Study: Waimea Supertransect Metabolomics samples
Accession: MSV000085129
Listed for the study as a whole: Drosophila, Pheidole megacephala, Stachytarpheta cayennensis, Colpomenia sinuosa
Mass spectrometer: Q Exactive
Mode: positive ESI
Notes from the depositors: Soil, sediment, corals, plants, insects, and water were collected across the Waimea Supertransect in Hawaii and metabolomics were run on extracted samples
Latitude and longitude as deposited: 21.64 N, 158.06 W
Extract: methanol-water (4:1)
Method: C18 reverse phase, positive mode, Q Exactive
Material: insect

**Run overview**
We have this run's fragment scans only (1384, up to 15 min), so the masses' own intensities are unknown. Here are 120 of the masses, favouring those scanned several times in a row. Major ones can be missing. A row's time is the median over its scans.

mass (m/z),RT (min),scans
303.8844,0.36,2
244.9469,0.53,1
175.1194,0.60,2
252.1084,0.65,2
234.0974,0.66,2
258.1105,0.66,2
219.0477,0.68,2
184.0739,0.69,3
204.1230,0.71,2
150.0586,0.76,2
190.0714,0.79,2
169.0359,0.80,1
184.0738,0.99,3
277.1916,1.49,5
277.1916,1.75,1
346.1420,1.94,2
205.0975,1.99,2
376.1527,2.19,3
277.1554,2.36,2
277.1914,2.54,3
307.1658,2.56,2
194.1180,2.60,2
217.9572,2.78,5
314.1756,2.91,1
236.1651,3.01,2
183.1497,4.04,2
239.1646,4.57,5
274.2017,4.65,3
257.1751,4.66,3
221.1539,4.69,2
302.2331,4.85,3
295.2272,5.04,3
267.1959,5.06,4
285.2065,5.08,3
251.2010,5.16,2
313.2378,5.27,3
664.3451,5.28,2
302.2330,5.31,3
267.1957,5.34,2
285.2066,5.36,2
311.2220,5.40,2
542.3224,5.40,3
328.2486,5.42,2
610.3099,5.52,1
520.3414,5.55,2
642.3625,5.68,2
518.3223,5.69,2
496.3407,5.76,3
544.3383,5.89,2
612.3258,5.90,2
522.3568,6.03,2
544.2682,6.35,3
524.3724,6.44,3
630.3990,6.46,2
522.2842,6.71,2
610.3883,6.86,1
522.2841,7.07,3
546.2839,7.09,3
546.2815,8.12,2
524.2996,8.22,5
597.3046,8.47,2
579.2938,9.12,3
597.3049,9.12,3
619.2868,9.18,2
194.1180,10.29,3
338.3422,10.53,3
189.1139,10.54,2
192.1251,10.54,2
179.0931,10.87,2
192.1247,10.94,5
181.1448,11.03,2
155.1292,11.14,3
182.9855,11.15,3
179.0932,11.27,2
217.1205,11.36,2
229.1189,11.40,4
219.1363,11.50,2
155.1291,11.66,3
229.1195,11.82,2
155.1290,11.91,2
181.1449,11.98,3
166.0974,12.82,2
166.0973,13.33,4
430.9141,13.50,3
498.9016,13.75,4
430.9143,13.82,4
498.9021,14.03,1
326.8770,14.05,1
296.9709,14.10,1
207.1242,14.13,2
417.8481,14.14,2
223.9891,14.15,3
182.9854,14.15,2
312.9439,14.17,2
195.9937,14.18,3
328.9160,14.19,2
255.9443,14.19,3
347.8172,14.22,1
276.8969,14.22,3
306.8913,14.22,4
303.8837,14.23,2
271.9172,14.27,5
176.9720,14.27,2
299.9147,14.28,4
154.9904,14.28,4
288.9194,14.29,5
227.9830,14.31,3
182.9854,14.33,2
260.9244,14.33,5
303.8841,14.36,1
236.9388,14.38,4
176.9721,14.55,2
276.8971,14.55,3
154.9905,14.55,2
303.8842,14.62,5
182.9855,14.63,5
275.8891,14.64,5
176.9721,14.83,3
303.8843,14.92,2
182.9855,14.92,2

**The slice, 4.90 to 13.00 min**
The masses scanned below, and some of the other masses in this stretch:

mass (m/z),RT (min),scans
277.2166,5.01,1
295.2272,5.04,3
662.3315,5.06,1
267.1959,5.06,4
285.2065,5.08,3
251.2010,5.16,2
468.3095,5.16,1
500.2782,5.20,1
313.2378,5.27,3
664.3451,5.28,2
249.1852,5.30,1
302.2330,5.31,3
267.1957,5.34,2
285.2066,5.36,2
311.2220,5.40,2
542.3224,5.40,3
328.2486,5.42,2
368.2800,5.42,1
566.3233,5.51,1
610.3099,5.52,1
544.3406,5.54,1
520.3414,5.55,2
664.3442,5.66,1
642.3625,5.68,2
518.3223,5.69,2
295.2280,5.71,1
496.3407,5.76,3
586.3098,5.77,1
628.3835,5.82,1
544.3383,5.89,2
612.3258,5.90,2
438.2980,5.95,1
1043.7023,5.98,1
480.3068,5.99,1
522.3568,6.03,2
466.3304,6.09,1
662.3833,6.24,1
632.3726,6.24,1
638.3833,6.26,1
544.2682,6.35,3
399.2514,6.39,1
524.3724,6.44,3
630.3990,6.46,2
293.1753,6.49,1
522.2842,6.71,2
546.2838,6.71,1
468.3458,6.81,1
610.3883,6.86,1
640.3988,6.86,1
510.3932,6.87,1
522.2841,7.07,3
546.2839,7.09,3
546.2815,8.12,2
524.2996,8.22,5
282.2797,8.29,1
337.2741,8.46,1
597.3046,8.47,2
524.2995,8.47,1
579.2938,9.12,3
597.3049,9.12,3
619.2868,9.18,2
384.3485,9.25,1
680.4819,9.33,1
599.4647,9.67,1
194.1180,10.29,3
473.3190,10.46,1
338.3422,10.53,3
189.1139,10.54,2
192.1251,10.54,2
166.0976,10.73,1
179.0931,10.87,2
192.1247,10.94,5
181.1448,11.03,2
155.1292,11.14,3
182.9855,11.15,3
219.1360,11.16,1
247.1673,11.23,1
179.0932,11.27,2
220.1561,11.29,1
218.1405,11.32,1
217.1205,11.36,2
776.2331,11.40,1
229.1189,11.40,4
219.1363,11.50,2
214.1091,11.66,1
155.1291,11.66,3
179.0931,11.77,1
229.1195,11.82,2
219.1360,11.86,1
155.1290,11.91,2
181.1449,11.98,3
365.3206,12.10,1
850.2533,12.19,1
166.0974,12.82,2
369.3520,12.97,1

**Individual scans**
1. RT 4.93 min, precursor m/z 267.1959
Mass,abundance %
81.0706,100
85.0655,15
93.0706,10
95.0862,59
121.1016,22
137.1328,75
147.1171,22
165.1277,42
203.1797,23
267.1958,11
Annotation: Composition C16H27O3+; not identified further.
Peak formulas, by exact mass: m/z 81.0706 C6H9+; m/z 85.0655 C5H9O+; m/z 93.0706 C7H9+; m/z 95.0862 C7H11+; m/z 121.1016 C9H13+; m/z 137.1328 C10H17+; m/z 147.1171 C11H15+; m/z 165.1277 C11H17O+; m/z 203.1797 C15H23+ loss of CH2O2 + H2O; m/z 267.1958 C16H27O3+ (precursor)

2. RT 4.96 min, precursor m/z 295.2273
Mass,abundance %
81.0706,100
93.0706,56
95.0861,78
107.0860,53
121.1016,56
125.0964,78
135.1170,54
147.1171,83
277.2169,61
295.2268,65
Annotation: Composition C18H31O3+; not identified further.
Peak formulas, by exact mass: m/z 81.0706 C6H9+; m/z 93.0706 C7H9+; m/z 95.0861 C7H11+; m/z 107.0860 C8H11+; m/z 121.1016 C9H13+; m/z 125.0964 C8H13O+; m/z 135.1170 C10H15+; m/z 147.1171 C11H15+; m/z 277.2169 C18H29O2+ loss of H2O; m/z 295.2268 C18H31O3+ (precursor)

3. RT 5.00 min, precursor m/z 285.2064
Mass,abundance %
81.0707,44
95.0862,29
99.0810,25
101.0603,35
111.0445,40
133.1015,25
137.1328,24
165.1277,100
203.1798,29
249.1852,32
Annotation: Composition C16H29O4+; not identified further.
Peak formulas, by exact mass: m/z 81.0707 C6H9+; m/z 95.0862 C7H11+; m/z 99.0810 C6H11O+; m/z 101.0603 C5H9O2+; m/z 111.0445 C6H7O2+; m/z 133.1015 C10H13+; m/z 137.1328 C10H17+; m/z 165.1277 C11H17O+; m/z 203.1798 C15H23+; m/z 249.1852 C16H25O2+ loss of 2 H2O

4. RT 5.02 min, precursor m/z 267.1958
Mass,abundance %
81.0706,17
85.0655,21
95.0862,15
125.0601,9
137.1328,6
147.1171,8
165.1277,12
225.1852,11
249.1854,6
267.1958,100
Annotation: Composition C16H27O3+; not identified further.
Peak formulas, by exact mass: m/z 81.0706 C6H9+; m/z 85.0655 C5H9O+; m/z 95.0862 C7H11+; m/z 125.0601 C7H9O2+; m/z 137.1328 C10H17+; m/z 147.1171 C11H15+; m/z 165.1277 C11H17O+; m/z 225.1852 C14H25O2+ loss of C2H2O; m/z 249.1854 C16H25O2+ loss of H2O; m/z 267.1958 C16H27O3+ (precursor)

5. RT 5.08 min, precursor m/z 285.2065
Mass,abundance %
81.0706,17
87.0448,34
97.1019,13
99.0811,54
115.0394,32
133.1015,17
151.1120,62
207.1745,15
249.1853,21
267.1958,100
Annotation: C16H29O4+; most likely C16H28O4 as [M+H]+. No structure assigned.
Peak formulas, by exact mass: m/z 81.0706 C6H9+; m/z 87.0448 C4H7O2+; m/z 97.1019 C7H13+; m/z 99.0811 C6H11O+; m/z 115.0394 C5H7O3+; m/z 133.1015 C10H13+; m/z 151.1120 C10H15O+; m/z 207.1745 C14H23O+ loss of C2H6O3; m/z 249.1853 C16H25O2+ loss of 2 H2O; m/z 267.1958 C16H27O3+ loss of H2O

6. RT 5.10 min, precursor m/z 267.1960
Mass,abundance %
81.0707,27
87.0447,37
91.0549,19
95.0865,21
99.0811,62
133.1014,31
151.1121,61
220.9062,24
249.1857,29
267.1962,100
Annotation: Comes out with scan 5, and together they fit one molecule, C16H28O4, as [M+H]+ there and [M+H-H2O]+ here. That would make the ion C16H27O3+.
Peak formulas, by exact mass: m/z 81.0707 C6H9+; m/z 87.0447 C4H7O2+; m/z 91.0549 C7H7+; m/z 95.0865 C7H11+; m/z 99.0811 C6H11O+; m/z 133.1014 C10H13+; m/z 151.1121 C10H15O+; m/z 249.1857 C16H25O2+ loss of H2O; m/z 267.1962 C16H27O3+ (precursor)

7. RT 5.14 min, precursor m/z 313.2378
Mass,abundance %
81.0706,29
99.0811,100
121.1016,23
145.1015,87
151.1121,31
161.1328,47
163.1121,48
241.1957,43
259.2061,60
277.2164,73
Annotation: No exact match. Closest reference: FA 18:2;O3 ([M+H-H2O]+ 311.2217), shifted by +2.0157 (+H2). Ion formula C18H33O4+. The scaffold is a hypothesis.
Peak formulas, by exact mass: m/z 81.0706 C6H9+; m/z 99.0811 C6H11O+; m/z 121.1016 C9H13+; m/z 145.1015 C11H13+; m/z 151.1121 C10H15O+; m/z 161.1328 C12H17+; m/z 163.1121 C11H15O+; m/z 241.1957 C18H25+; m/z 259.2061 C18H27O+ loss of 3 H2O; m/z 277.2164 C18H29O2+ loss of 2 H2O

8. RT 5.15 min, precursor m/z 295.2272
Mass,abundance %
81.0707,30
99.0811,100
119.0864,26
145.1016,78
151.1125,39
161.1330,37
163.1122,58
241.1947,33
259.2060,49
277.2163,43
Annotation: Composition C18H31O3+; not identified further.
Peak formulas, by exact mass: m/z 81.0707 C6H9+; m/z 99.0811 C6H11O+; m/z 119.0864 C9H11+; m/z 145.1016 C11H13+; m/z 151.1125 C10H15O+; m/z 161.1330 C12H17+; m/z 163.1122 C11H15O+; m/z 259.2060 C18H27O+ loss of 2 H2O; m/z 277.2163 C18H29O2+ loss of H2O

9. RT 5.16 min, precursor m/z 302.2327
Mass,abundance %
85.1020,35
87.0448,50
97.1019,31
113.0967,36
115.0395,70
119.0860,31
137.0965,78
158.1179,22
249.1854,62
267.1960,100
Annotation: Composition C16H32NO4+; not identified further.
Peak formulas, by exact mass: m/z 85.1020 C6H13+; m/z 87.0448 C4H7O2+; m/z 97.1019 C7H13+; m/z 113.0967 C7H13O+; m/z 115.0395 C5H7O3+; m/z 119.0860 C9H11+; m/z 137.0965 C9H13O+; m/z 158.1179 C8H16NO2+; m/z 249.1854 C16H25O2+ loss of 2 H2O + NH3; m/z 267.1960 C16H27O3+ loss of H2O + NH3

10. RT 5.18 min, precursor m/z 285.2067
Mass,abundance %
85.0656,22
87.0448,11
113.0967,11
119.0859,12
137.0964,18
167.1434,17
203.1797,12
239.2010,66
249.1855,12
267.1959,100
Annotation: Composition C16H29O4+; not identified further.
Peak formulas, by exact mass: m/z 85.0656 C5H9O+; m/z 87.0448 C4H7O2+; m/z 113.0967 C7H13O+; m/z 119.0859 C9H11+; m/z 137.0964 C9H13O+; m/z 167.1434 C11H19O+; m/z 203.1797 C15H23+; m/z 239.2010 C15H27O2+ loss of CH2O2; m/z 249.1855 C16H25O2+ loss of 2 H2O; m/z 267.1959 C16H27O3+ loss of H2O

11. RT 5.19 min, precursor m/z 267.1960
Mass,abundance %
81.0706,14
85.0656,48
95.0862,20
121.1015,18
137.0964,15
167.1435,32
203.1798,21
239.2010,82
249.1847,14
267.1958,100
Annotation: Appears at about the same time as scan 5, and the two masses fit one molecule, C16H28O4, as [M+H]+ there and [M+H-H2O]+ here. So this ion is probably C16H27O3+.
Peak formulas, by exact mass: m/z 81.0706 C6H9+; m/z 85.0656 C5H9O+; m/z 95.0862 C7H11+; m/z 121.1015 C9H13+; m/z 137.0964 C9H13O+; m/z 167.1435 C11H19O+; m/z 203.1798 C15H23+ loss of CH2O2 + H2O; m/z 239.2010 C15H27O2+ loss of CO; m/z 267.1958 C16H27O3+ (precursor)

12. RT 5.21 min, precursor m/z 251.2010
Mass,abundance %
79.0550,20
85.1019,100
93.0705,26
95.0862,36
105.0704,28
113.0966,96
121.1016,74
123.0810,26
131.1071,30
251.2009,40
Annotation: Composition C16H27O2+; not identified further.
Peak formulas, by exact mass: m/z 79.0550 C6H7+; m/z 85.1019 C6H13+; m/z 93.0705 C7H9+; m/z 95.0862 C7H11+; m/z 105.0704 C8H9+; m/z 113.0966 C7H13O+; m/z 121.1016 C9H13+; m/z 123.0810 C8H11O+; m/z 131.1071 C7H15O2+; m/z 251.2009 C16H27O2+ (precursor)

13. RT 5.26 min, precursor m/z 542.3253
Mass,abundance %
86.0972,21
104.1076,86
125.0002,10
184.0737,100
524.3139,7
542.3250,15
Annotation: Lipid: LPC 20:5 (C28H48NO7P, [M+H]+). The chain is known only by its carbons and double bonds.
Peak formulas, by exact mass: m/z 86.0972 C5H12N+; m/z 104.1076 C5H14NO+; m/z 125.0002 C2H6O4P+; m/z 184.0737 C5H15NO4P+; m/z 524.3139 C28H47NO6P+ loss of H2O; m/z 542.3250 C28H49NO7P+ (precursor)

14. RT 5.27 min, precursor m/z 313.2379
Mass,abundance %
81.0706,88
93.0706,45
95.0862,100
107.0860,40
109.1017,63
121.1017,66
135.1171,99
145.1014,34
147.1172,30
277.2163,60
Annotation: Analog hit: Prostaglandin D1 Alcohol | CCCCCC(O)C=CC1C(=O)CC(O)C1CCCCCCCO | [M+H]+ | delta -28.0313 | -C2H4. So [M+H]+ of C18H32O4. The scaffold is a hypothesis.
Peak formulas, by exact mass: m/z 81.0706 C6H9+; m/z 93.0706 C7H9+; m/z 95.0862 C7H11+; m/z 107.0860 C8H11+; m/z 109.1017 C8H13+; m/z 121.1017 C9H13+; m/z 135.1171 C10H15+; m/z 145.1014 C11H13+; m/z 147.1172 C11H15+; m/z 277.2163 C18H29O2+ loss of 2 H2O

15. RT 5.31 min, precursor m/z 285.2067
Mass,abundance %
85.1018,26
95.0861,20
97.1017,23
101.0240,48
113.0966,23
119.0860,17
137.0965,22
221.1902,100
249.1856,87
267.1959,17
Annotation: Composition C16H29O4+; not identified further.
Peak formulas, by exact mass: m/z 85.1018 C6H13+; m/z 95.0861 C7H11+; m/z 97.1017 C7H13+; m/z 101.0240 C4H5O3+; m/z 113.0966 C7H13O+; m/z 119.0860 C9H11+; m/z 137.0965 C9H13O+; m/z 221.1902 C15H25O+ loss of CH2O2 + H2O; m/z 249.1856 C16H25O2+ loss of 2 H2O; m/z 267.1959 C16H27O3+ loss of H2O

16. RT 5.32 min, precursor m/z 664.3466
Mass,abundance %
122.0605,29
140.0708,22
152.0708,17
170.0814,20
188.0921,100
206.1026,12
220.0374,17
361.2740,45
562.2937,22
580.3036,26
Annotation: C31H55NO12P+; most likely C31H54NO12P as [M+H]+. No structure assigned.
Peak formulas, by exact mass: m/z 122.0605 C7H8NO+; m/z 140.0708 C7H10NO2+; m/z 152.0708 C8H10NO2+; m/z 170.0814 C8H12NO3+; m/z 188.0921 C8H14NO4+; m/z 206.1026 C8H16NO5+; m/z 220.0374 C7H11NO5P+; m/z 361.2740 C23H37O3+; m/z 562.2937 C30H45NO7P+
Ranked candidates for C31H54NO12P [M+H]+: CCCCCC=CCC=CCC=CCC=CCCCC(=O)OC(CO)COP(=O)(O)OCCNCC1(O)OCC(O)C(O)C1O (in silico), p=14%; CCCCCC=CCC=CCC=CCC=CCCCC(=O)OCC(O)COP(=O)(O)OCCNCC1(O)OCC(O)C(O)C1O (in silico), p=8%; something else, p=78%

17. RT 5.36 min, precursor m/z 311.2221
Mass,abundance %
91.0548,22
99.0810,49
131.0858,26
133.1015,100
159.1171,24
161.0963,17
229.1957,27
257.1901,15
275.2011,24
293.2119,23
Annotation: Composition C18H31O4+; not identified further.
Peak formulas, by exact mass: m/z 91.0548 C7H7+; m/z 99.0810 C6H11O+; m/z 131.0858 C10H11+; m/z 133.1015 C10H13+; m/z 159.1171 C12H15+; m/z 161.0963 C11H13O+; m/z 229.1957 C17H25+; m/z 257.1901 C18H25O+ loss of 3 H2O; m/z 275.2011 C18H27O2+ loss of 2 H2O; m/z 293.2119 C18H29O3+ loss of H2O

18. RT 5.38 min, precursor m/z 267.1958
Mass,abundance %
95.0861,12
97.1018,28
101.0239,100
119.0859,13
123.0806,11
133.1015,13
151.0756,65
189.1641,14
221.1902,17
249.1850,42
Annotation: Composition C16H27O3+; not identified further.
Peak formulas, by exact mass: m/z 95.0861 C7H11+; m/z 97.1018 C7H13+; m/z 101.0239 C4H5O3+; m/z 119.0859 C9H11+; m/z 123.0806 C8H11O+; m/z 133.1015 C10H13+; m/z 151.0756 C9H11O2+; m/z 189.1641 C14H21+ loss of C2H6O3; m/z 221.1902 C15H25O+ loss of CH2O2; m/z 249.1850 C16H25O2+ loss of H2O

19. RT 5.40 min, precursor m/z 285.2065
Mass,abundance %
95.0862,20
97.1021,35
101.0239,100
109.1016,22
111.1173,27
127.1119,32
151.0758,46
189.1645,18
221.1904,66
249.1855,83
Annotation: Composition C16H29O4+; not identified further.
Peak formulas, by exact mass: m/z 95.0862 C7H11+; m/z 97.1021 C7H13+; m/z 101.0239 C4H5O3+; m/z 109.1016 C8H13+; m/z 111.1173 C8H15+; m/z 127.1119 C8H15O+; m/z 151.0758 C9H11O2+; m/z 189.1645 C14H21+; m/z 221.1904 C15H25O+ loss of CH2O2 + H2O; m/z 249.1855 C16H25O2+ loss of 2 H2O

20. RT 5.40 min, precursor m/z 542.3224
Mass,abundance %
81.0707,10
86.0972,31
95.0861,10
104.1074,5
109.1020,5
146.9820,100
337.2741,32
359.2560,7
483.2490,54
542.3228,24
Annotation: C26H50NNaO7P+; most likely C26H50NO7P as [M+Na]+. No structure assigned. Class: Glycerophospholipids.
Peak formulas, by exact mass: m/z 81.0707 C6H9+; m/z 86.0972 C5H12N+; m/z 95.0861 C7H11+; m/z 104.1074 C5H14NO+; m/z 109.1020 C8H13+; m/z 146.9820 C2H5NaO4P+; m/z 359.2560 C21H36NaO3+; m/z 483.2490 C23H41NaO7P+ loss of C3H9N; m/z 542.3228 C26H50NNaO7P+ (precursor)

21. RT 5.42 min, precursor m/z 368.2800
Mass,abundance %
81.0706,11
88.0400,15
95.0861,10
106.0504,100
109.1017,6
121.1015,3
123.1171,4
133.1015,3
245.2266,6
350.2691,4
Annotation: Composition C21H38NO4+; not identified further. Class: Carboxylic acids and derivatives.
Peak formulas, by exact mass: m/z 81.0706 C6H9+; m/z 88.0400 C3H6NO2+; m/z 95.0861 C7H11+; m/z 106.0504 C3H8NO3+; m/z 109.1017 C8H13+; m/z 245.2266 C18H29+

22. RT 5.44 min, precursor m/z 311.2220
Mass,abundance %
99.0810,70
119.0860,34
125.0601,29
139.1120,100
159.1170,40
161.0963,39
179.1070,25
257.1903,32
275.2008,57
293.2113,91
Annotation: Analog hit: FA 18:2;O | [M+H]+ | delta +13.9793 | +O -H2. So [M+H]+ of C18H30O4. The scaffold is a hypothesis.
Peak formulas, by exact mass: m/z 99.0810 C6H11O+; m/z 119.0860 C9H11+; m/z 125.0601 C7H9O2+; m/z 139.1120 C9H15O+; m/z 159.1170 C12H15+; m/z 161.0963 C11H13O+; m/z 179.1070 C11H15O2+; m/z 257.1903 C18H25O+ loss of 3 H2O; m/z 275.2008 C18H27O2+ loss of 2 H2O; m/z 293.2113 C18H29O3+ loss of H2O

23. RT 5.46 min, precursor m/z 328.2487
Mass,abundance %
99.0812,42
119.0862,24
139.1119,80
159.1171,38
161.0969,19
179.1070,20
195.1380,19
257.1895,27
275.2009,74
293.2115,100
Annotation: Comes out with scan 22, and the two masses fit one molecule, C18H30O4, as [M+H]+ there and [M+NH4]+ here. That would make the ion C18H34NO4+.
Peak formulas, by exact mass: m/z 99.0812 C6H11O+; m/z 119.0862 C9H11+; m/z 139.1119 C9H15O+; m/z 159.1171 C12H15+; m/z 161.0969 C11H13O+; m/z 179.1070 C11H15O2+; m/z 195.1380 C12H19O2+; m/z 275.2009 C18H27O2+ loss of 2 H2O + NH3; m/z 293.2115 C18H29O3+ loss of H2O + NH3

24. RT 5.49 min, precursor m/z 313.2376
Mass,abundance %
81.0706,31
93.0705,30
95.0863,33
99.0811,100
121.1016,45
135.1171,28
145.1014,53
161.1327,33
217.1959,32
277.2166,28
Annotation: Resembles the [M+H-H2O]+ spectrum of FA 18:2;O3 (m/z 311.2217); the precursor differs by +H2. Ion formula C18H33O4+. Treat the relationship as a lead only.
Peak formulas, by exact mass: m/z 81.0706 C6H9+; m/z 93.0705 C7H9+; m/z 95.0863 C7H11+; m/z 99.0811 C6H11O+; m/z 121.1016 C9H13+; m/z 135.1171 C10H15+; m/z 145.1014 C11H13+; m/z 161.1327 C12H17+; m/z 277.2166 C18H29O2+ loss of 2 H2O

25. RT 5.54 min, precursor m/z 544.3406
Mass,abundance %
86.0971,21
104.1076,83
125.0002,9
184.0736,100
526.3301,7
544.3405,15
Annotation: [M+H]+ of LPC 20:4, C28H50NO7P (rule-based lipid annotation).
Peak formulas, by exact mass: m/z 86.0971 C5H12N+; m/z 104.1076 C5H14NO+; m/z 125.0002 C2H6O4P+; m/z 184.0736 C5H15NO4P+; m/z 526.3301 C28H49NO6P+ loss of H2O; m/z 544.3405 C28H51NO7P+ (precursor)

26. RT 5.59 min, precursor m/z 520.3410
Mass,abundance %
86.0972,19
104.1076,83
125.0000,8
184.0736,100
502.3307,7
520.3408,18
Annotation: lysophosphatidylcholine; LPC 18:2; C26H50NO7P; [M+H]+.
Peak formulas, by exact mass: m/z 86.0972 C5H12N+; m/z 104.1076 C5H14NO+; m/z 125.0000 C2H6O4P+; m/z 184.0736 C5H15NO4P+; m/z 502.3307 C26H49NO6P+ loss of H2O; m/z 520.3408 C26H51NO7P+ (precursor)

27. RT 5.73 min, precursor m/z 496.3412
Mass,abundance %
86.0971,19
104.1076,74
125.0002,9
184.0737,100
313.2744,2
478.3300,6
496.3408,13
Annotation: Level 3: LPC 16:0 | C24H50NO7P | [M+H]+. Branching and the place of the chain on the backbone are not determined.
Peak formulas, by exact mass: m/z 86.0971 C5H12N+; m/z 104.1076 C5H14NO+; m/z 125.0002 C2H6O4P+; m/z 184.0737 C5H15NO4P+; m/z 478.3300 C24H49NO6P+ loss of H2O; m/z 496.3408 C24H51NO7P+ (precursor)

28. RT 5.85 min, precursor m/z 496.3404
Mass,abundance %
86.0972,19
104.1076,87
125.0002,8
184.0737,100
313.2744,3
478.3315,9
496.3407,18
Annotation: Level 3: LPC 16:0 | C24H50NO7P | [M+H]+. The spectrum gives chain length, not branching or attachment site.
Peak formulas, by exact mass: m/z 86.0972 C5H12N+; m/z 104.1076 C5H14NO+; m/z 125.0002 C2H6O4P+; m/z 184.0737 C5H15NO4P+; m/z 478.3315 C24H49NO6P+ loss of H2O; m/z 496.3407 C24H51NO7P+ (precursor)

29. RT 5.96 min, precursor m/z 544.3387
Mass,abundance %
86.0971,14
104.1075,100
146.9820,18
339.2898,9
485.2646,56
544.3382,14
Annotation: [M+Na]+ of LPC 18:1, C26H52NO7P; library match, given at the level the spectrum supports. Double-bond position and branching are not determined. Compound class: lysophosphatidylcholine.
Peak formulas, by exact mass: m/z 86.0971 C5H12N+; m/z 104.1075 C5H14NO+; m/z 146.9820 C2H5NaO4P+; m/z 485.2646 C23H43NaO7P+ loss of C3H9N; m/z 544.3382 C26H52NNaO7P+ (precursor)

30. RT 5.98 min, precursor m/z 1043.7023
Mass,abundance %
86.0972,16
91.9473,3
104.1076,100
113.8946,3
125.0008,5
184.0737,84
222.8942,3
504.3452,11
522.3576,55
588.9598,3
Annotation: Composition C52H105N2O14P2+; not identified further. Class: Glycerophospholipids.
Peak formulas, by exact mass: m/z 86.0972 C5H12N+; m/z 104.1076 C5H14NO+; m/z 125.0008 C2H6O4P+; m/z 184.0737 C5H15NO4P+; m/z 504.3452 C26H51NO6P+

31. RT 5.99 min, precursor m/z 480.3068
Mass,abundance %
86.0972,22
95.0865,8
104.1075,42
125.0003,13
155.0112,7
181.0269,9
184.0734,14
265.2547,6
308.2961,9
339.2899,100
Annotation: Composition C23H47NO7P+; not identified further. Class: Glycerophospholipids.
Peak formulas, by exact mass: m/z 86.0972 C5H12N+; m/z 95.0865 C7H11+; m/z 104.1075 C5H14NO+; m/z 125.0003 C2H6O4P+; m/z 155.0112 C3H8O5P+; m/z 181.0269 C5H10O5P+; m/z 184.0734 C5H15NO4P+; m/z 265.2547 C18H33O+; m/z 308.2961 C20H38NO+; m/z 339.2899 C21H39O3+

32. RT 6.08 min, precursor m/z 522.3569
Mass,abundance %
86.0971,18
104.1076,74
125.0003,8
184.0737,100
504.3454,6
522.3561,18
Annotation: LPC 18:1, C26H52NO7P, [M+H]+; lysophosphatidylcholine by its class-specific fragments. Double-bond position and branching are not determined.
Peak formulas, by exact mass: m/z 86.0971 C5H12N+; m/z 104.1076 C5H14NO+; m/z 125.0003 C2H6O4P+; m/z 184.0737 C5H15NO4P+; m/z 504.3454 C26H51NO6P+ loss of H2O; m/z 522.3561 C26H53NO7P+ (precursor)

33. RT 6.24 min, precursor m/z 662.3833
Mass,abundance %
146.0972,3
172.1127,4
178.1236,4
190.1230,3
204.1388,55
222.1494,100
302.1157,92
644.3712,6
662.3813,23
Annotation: Tentative formulas, best first: C36H57NO8P+ 0.86. Top candidate: [M+H]+ of C36H56NO8P. If C36H57NO8P+: fragment formulas: 644.3712 C36H55NO7P+, 302.1157 C13H21NO5P+, 222.1494 C13H20NO2+, 204.1388 C13H18NO+, 172.1127 C12H14N+.

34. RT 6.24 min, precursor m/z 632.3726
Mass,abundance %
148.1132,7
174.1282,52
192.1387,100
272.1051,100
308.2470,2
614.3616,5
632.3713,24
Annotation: Ion C35H55NO7P+; neutral C35H54NO7P, RDBE 10; structure open.
Peak formulas, by exact mass: m/z 148.1132 C10H14N+; m/z 174.1282 C12H16N+; m/z 192.1387 C12H18NO+; m/z 272.1051 C12H19NO4P+; m/z 614.3616 C35H53NO6P+ loss of H2O; m/z 632.3713 C35H55NO7P+ (precursor)

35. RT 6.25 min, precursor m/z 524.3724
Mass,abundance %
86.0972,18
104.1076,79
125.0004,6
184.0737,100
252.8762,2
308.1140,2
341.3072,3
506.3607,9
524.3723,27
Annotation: Fragments are those of a lysophosphatidylcholine. Mass fits LPC 18:0, C26H54NO7P, as [M+H]+.
Peak formulas, by exact mass: m/z 86.0972 C5H12N+; m/z 104.1076 C5H14NO+; m/z 125.0004 C2H6O4P+; m/z 184.0737 C5H15NO4P+; m/z 506.3607 C26H53NO6P+ loss of H2O; m/z 524.3723 C26H55NO7P+ (precursor)

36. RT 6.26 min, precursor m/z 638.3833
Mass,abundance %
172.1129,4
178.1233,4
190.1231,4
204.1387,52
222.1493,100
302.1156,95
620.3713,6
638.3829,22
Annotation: Tentative formulas, best first: C34H57NO8P+ 0.77; C41H52NO5+ 0.19. Top candidate: [M+H]+ of C34H56NO8P. If C34H57NO8P+: fragment formulas: 620.3713 C34H55NO7P+, 302.1156 C13H21NO5P+, 222.1493 C13H20NO2+, 204.1387 C13H18NO+, 178.1233 C11H16NO+, 172.1129 C12H14N+.

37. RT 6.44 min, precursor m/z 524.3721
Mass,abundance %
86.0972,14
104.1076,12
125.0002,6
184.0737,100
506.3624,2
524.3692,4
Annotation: lysophosphatidylcholine; LPC 18:0; C26H54NO7P; [M+H]+. The spectrum gives chain length, not branching or attachment site.
Peak formulas, by exact mass: m/z 86.0972 C5H12N+; m/z 104.1076 C5H14NO+; m/z 125.0002 C2H6O4P+; m/z 184.0737 C5H15NO4P+; m/z 524.3692 C26H55NO7P+ (precursor)

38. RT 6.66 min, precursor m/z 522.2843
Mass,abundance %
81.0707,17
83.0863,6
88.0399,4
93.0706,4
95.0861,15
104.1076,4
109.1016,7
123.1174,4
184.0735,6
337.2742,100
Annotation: Composition C24H45NO9P+; not identified further. Class: Glycerophospholipids.
Peak formulas, by exact mass: m/z 81.0707 C6H9+; m/z 83.0863 C6H11+; m/z 88.0399 C3H6NO2+; m/z 93.0706 C7H9+; m/z 95.0861 C7H11+; m/z 104.1076 C5H14NO+; m/z 109.1016 C8H13+; m/z 123.1174 C9H15+; m/z 184.0735 C5H15NO4P+; m/z 337.2742 C21H37O3+

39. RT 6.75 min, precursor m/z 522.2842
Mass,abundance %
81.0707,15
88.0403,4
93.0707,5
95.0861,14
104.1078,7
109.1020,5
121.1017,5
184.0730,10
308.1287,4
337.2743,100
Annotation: Composition C24H45NO9P+; not identified further. Class: Glycerophospholipids.
Peak formulas, by exact mass: m/z 81.0707 C6H9+; m/z 88.0403 C3H6NO2+; m/z 93.0707 C7H9+; m/z 95.0861 C7H11+; m/z 104.1078 C5H14NO+; m/z 109.1020 C8H13+; m/z 121.1017 C9H13+; m/z 337.2743 C21H37O3+

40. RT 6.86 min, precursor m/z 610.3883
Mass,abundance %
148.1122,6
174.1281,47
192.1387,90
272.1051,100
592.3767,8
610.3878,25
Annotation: Tentative formulas, best first: C33H57NO7P+ 0.89. Top candidate: [M+H]+ of C33H56NO7P. If C33H57NO7P+: assigned ions: 592.3767 C33H55NO6P+, 272.1051 C12H19NO4P+, 192.1387 C12H18NO+, 174.1281 C12H16N+, 148.1122 C10H14N+.

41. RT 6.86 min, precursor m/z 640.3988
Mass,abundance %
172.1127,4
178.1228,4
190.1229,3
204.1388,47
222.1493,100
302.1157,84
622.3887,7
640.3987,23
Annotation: C34H59NO8P+ fits the precursor's mass; [M+H]+ of C34H58NO8P. Structure not assigned.
Peak formulas, by exact mass: m/z 172.1127 C12H14N+; m/z 178.1228 C11H16NO+; m/z 204.1388 C13H18NO+; m/z 222.1493 C13H20NO2+; m/z 302.1157 C13H21NO5P+; m/z 622.3887 C34H57NO7P+ loss of H2O; m/z 640.3987 C34H59NO8P+ (precursor)

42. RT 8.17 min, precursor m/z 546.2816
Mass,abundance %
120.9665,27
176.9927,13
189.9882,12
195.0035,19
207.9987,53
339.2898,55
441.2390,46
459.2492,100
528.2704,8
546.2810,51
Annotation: [M+Na]+ of LPS 18:1, C24H46NO9P.
Peak formulas, by exact mass: m/z 176.9927 C3H7NaO5P+; m/z 189.9882 C3H6NNaO5P+; m/z 195.0035 C3H9NaO6P+; m/z 207.9987 C3H8NNaO6P+; m/z 441.2390 C21H39NaO6P+; m/z 459.2492 C21H41NaO7P+ loss of C3H5NO2; m/z 528.2704 C24H44NNaO8P+ loss of H2O; m/z 546.2810 C24H46NNaO9P+ (precursor)

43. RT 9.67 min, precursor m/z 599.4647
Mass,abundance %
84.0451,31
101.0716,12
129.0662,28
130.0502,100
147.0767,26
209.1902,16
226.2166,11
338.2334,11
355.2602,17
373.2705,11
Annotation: Ion formula probably C33H63N2O7+. Class: Carboxylic acids and derivatives.
Peak formulas, by exact mass: m/z 84.0451 C4H6NO+; m/z 101.0716 C4H9N2O+; m/z 129.0662 C5H9N2O2+; m/z 130.0502 C5H8NO3+; m/z 147.0767 C5H11N2O3+; m/z 209.1902 C14H25O+; m/z 226.2166 C14H28NO+; m/z 338.2334 C19H32NO4+; m/z 355.2602 C19H35N2O4+; m/z 373.2705 C19H37N2O5+

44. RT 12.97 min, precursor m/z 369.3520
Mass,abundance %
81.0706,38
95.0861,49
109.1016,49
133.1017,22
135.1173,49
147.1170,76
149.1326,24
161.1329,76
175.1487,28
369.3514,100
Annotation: Composition C27H45+; not identified further. Class: Steroids and steroid derivatives.
Peak formulas, by exact mass: m/z 81.0706 C6H9+; m/z 95.0861 C7H11+; m/z 109.1016 C8H13+; m/z 133.1017 C10H13+; m/z 135.1173 C10H15+; m/z 147.1170 C11H15+; m/z 149.1326 C11H17+; m/z 161.1329 C12H17+; m/z 175.1487 C13H19+; m/z 369.3514 C27H45+ (precursor)

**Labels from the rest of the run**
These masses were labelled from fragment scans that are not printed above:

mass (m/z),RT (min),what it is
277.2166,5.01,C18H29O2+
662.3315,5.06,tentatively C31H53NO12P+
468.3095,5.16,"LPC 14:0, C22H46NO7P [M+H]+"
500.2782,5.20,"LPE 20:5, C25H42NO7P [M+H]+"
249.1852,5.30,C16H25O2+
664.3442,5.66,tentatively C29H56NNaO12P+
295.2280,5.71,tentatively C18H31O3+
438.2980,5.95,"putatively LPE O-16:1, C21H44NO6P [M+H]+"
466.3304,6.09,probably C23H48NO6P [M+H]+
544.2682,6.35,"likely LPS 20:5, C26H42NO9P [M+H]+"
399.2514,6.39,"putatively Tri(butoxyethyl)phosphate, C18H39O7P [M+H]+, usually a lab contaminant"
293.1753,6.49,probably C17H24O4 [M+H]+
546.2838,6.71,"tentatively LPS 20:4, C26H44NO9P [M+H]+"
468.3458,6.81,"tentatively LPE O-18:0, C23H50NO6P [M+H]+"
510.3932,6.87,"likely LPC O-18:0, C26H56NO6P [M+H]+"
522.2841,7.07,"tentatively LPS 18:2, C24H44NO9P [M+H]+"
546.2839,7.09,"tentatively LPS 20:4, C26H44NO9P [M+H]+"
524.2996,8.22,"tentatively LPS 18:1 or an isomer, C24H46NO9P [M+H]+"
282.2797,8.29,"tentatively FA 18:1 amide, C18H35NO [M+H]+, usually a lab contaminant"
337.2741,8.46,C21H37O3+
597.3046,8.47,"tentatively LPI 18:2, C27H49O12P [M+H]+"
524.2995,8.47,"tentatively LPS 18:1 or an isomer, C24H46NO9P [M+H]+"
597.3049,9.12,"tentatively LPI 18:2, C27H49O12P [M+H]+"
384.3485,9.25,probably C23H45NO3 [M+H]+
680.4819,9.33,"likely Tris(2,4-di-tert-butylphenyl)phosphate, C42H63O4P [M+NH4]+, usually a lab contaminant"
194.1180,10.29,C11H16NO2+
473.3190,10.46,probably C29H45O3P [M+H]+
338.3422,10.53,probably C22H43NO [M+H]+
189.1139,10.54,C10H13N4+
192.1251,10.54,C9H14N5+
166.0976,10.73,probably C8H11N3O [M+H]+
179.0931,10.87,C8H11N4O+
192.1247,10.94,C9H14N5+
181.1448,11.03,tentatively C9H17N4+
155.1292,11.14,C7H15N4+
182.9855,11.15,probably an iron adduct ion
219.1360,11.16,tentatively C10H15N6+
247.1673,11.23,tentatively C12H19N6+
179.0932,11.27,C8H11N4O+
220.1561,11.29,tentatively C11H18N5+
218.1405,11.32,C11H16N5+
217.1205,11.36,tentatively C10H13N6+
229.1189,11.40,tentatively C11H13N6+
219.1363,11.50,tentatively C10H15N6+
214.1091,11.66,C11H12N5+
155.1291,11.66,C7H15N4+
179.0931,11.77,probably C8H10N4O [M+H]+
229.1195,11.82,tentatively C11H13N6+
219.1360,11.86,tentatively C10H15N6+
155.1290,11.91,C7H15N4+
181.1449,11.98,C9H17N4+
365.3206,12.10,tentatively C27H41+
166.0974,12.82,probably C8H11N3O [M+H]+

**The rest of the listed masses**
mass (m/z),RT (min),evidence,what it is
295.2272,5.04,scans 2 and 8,C18H31O3+
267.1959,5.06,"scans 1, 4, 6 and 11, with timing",probably [M+H-H2O]+ of the molecule that gives 285.2065 (C16H28O4)
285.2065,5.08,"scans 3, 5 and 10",probably C16H28O4 [M+H]+
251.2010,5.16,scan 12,C16H27O2+
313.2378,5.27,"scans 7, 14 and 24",probably C18H32O4 [M+H]+
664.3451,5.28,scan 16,probably C31H54NO12P [M+H]+
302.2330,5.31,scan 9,C16H32NO4+
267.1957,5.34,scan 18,C16H27O3+
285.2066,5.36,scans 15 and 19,C16H29O4+
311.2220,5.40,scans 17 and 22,probably C18H30O4 [M+H]+
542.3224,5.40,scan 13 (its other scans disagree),"LPC 20:5, C28H48NO7P [M+H]+"
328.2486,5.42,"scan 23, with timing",probably [M+NH4]+ of the molecule that gives 311.2220 (C18H30O4)
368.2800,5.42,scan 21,C21H38NO4+
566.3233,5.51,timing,probably [M+Na]+ of the molecule that gives 544.3406 (LPC 20:4)
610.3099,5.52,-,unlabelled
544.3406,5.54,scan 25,"LPC 20:4, C28H50NO7P [M+H]+"
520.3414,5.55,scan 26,"LPC 18:2, C26H50NO7P [M+H]+"
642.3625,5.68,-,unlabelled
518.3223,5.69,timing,probably [M+Na]+ of the molecule that gives 496.3407 (LPC 16:0)
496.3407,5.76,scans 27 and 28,"LPC 16:0, C24H50NO7P [M+H]+"
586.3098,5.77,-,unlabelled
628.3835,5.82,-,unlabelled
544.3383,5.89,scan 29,"putatively LPC 18:1, C26H52NO7P [M+Na]+"
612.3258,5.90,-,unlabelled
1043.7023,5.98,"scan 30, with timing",probably [2M+H]+ of the molecule that gives 522.3568 (LPC 18:1)
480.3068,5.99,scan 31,C23H47NO7P+
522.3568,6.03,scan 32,"LPC 18:1, C26H52NO7P [M+H]+"
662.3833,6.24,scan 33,unlabelled
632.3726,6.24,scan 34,C35H55NO7P+
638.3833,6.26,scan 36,unlabelled
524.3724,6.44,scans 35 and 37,"LPC 18:0, C26H54NO7P [M+H]+"
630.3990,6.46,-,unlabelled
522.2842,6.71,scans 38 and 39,C24H45NO9P+
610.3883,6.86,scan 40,unlabelled
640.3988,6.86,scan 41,probably C34H58NO8P [M+H]+
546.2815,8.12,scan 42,"LPS 18:1, C24H46NO9P [M+Na]+"
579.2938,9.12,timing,probably [M+H-H2O]+ of the molecule that gives 597.3049 (tentatively LPI 18:2)
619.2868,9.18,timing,probably [M+Na]+ of the molecule that gives 597.3049 (tentatively LPI 18:2)
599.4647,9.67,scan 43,tentatively C33H63N2O7+
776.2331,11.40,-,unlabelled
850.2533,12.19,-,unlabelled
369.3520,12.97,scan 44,C27H45+

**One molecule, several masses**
- At 5.08 min, 2 masses probably come from one molecule, C16H28O4: 285.2065 [M+H]+ and 267.1959 [M+H-H2O]+.
- At 5.40 min, 2 masses probably come from one molecule, C18H30O4: 311.2220 [M+H]+ and 328.2486 [M+NH4]+.
- At 5.54 min, 2 masses probably come from one molecule, LPC 20:4 (C28H50NO7P): 544.3406 [M+H]+ and 566.3233 [M+Na]+.
- At 5.76 min, 2 masses probably come from one molecule, LPC 16:0 (C24H50NO7P): 496.3407 [M+H]+ and 518.3223 [M+Na]+.
- At 6.03 min, 2 masses probably come from one molecule, LPC 18:1 (C26H52NO7P): 522.3568 [M+H]+ and 1043.7023 [2M+H]+.
- At 9.12 min, 3 masses probably come from one molecule, tentatively LPI 18:2 (C27H49O12P): 597.3049 [M+H]+, 619.2868 [M+Na]+ and 579.2938 [M+H-H2O]+.